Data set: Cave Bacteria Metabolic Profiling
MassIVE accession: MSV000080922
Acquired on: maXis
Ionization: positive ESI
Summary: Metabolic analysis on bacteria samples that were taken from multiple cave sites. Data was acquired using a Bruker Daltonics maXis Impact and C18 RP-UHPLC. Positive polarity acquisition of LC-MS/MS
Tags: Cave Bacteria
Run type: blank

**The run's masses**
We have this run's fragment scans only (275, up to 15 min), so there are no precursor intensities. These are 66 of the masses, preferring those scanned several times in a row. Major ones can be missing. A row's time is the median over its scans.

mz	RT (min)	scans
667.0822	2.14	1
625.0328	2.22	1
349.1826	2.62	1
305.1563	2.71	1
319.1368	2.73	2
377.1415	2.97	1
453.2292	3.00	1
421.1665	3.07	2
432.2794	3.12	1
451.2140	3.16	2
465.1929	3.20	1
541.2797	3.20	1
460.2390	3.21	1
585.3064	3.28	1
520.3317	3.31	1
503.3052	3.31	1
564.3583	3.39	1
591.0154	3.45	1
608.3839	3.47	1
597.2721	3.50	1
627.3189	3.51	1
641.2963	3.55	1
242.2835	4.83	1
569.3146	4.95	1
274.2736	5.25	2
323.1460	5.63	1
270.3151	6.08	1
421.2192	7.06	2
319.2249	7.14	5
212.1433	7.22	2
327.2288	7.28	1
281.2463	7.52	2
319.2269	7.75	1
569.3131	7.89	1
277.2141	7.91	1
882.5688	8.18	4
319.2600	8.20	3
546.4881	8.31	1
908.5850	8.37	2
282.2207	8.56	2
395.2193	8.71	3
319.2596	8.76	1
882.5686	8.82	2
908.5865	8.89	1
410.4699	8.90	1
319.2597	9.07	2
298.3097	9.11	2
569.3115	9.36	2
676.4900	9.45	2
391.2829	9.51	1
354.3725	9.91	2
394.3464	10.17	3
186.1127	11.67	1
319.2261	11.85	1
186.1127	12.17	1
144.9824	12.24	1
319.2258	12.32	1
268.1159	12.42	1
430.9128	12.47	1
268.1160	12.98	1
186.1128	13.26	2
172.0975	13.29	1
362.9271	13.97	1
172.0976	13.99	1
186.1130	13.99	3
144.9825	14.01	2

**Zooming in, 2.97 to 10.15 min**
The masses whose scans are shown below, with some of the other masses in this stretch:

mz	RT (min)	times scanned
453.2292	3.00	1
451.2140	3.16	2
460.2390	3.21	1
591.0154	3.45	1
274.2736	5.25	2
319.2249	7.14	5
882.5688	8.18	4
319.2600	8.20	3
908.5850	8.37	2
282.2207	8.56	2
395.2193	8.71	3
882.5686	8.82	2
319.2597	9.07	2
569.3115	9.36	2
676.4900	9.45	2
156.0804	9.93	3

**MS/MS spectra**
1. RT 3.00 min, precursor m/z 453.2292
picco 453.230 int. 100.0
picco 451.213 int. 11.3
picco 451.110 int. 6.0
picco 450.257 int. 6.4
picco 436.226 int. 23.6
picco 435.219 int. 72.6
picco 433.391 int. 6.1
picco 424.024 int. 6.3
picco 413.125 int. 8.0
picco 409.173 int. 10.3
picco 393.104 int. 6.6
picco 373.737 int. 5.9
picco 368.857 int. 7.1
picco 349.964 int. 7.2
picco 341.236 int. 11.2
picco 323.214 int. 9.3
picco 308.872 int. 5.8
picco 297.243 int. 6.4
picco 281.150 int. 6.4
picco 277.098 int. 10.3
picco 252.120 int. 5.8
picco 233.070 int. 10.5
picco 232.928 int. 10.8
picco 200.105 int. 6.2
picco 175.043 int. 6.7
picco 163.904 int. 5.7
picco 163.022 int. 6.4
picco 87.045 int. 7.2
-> Mass differences fit H2O to 435.219. Fragments with one fitting formula: 87.045 C4H7O2+. No confident formula. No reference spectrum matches.

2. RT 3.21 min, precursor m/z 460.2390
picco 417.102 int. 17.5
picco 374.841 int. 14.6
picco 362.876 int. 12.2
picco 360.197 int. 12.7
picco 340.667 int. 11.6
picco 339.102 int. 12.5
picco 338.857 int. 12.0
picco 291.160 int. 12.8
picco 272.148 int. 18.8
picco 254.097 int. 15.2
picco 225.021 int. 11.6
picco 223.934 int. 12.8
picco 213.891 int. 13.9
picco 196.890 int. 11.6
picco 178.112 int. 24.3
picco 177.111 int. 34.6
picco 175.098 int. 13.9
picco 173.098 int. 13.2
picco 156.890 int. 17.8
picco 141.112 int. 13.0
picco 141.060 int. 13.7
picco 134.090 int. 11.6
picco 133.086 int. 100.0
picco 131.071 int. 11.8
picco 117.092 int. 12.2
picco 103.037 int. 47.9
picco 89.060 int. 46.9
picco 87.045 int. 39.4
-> Fragments with one fitting formula: 89.060 C4H9O2+, 87.045 C4H7O2+. Commonly read as 89.060 (polyethylene glycol unit), though other structures fit. No confident formula. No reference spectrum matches.

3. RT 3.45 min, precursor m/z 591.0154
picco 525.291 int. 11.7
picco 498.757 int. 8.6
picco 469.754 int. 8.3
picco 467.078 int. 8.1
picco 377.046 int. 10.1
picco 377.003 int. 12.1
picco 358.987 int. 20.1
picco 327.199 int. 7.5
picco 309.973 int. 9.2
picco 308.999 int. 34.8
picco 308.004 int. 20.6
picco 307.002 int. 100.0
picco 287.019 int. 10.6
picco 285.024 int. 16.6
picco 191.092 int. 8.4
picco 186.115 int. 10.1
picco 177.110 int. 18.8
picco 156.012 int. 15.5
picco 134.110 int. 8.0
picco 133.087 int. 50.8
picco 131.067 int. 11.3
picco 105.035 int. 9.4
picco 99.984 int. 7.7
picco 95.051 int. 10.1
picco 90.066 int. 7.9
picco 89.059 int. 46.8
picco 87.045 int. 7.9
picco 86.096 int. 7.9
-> Ion formula probably C20H18Cl2N8NaO4S2+. A better scan would help confirm this.
Peaks: 87.045 C4H7O2+ | 86.096 C5H12N+

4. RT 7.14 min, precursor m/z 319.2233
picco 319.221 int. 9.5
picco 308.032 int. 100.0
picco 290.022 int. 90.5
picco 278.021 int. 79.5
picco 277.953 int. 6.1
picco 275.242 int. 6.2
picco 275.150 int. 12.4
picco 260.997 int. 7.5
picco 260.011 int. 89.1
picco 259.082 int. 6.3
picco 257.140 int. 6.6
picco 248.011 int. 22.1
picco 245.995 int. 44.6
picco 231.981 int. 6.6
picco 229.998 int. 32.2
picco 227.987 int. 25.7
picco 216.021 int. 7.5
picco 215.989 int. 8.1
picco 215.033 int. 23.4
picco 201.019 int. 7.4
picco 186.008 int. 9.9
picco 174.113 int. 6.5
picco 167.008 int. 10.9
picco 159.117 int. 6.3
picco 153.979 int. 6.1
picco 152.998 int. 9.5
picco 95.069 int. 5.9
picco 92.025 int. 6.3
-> Composition C18H32NaO3+; not identified further. This ion alone may not settle the call. Much of the strong signal is not assigned to this ion.

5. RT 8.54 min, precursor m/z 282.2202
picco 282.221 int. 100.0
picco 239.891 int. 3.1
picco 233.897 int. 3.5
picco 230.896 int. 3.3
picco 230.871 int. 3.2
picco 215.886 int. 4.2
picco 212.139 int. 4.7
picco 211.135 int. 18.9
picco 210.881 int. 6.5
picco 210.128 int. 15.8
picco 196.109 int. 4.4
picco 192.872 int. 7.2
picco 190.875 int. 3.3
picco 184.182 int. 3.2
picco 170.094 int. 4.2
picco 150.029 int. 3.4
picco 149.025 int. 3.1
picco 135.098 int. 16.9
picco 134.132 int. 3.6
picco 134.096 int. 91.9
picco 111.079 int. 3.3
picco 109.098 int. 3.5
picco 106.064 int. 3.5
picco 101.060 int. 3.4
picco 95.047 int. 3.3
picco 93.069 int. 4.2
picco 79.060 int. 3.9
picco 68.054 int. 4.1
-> Likely DBDPA, CC(C)(C)c1ccc(Nc2ccc(C(C)(C)C)cc2)cc1 or a close isomer (C20H27N, [M+H]+). Likely class: Benzene and substituted derivatives.
Peaks: 282.221 precursor | 210.128 C15H16N+ | 134.096 C9H12N+ | 93.069 C7H9+
Possible structures for C20H27N [M+H]+ (probability): DBDPA, CC(C)(C)c1ccc(Nc2ccc(C(C)(C)C)cc2)cc1 (0.43) | N-phenyl-4-(2,4,4-trimethylpentan-2-yl)aniline, CC(C)(C)CC(C)(C)c1ccc(Nc2ccccc2)cc1 (0.22) | other (0.35)

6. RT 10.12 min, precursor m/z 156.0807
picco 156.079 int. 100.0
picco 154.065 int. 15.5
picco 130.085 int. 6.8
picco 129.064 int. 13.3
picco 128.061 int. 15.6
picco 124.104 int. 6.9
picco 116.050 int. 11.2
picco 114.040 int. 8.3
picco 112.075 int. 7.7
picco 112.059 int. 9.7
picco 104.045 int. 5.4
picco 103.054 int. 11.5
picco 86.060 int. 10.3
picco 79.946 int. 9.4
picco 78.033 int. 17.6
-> Ion C11H10N+, likely [M+H]+ of C11H9N; structure open.

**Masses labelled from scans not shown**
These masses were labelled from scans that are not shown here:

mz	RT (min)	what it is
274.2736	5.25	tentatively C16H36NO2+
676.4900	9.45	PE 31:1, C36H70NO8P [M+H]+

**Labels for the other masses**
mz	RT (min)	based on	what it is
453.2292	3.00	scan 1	unassigned
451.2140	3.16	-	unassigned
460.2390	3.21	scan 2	unassigned
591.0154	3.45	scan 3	tentatively C20H18Cl2N8NaO4S2+
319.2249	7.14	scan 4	probably C18H32NaO3+ (the spectrum may be mixed)
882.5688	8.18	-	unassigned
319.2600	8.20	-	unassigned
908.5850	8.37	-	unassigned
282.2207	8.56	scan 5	likely DBDPA or an isomer, C20H27N [M+H]+, usually a lab contaminant
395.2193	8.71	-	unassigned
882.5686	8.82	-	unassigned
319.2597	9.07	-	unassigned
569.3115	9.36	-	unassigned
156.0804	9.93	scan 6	probably C11H9N [M+H]+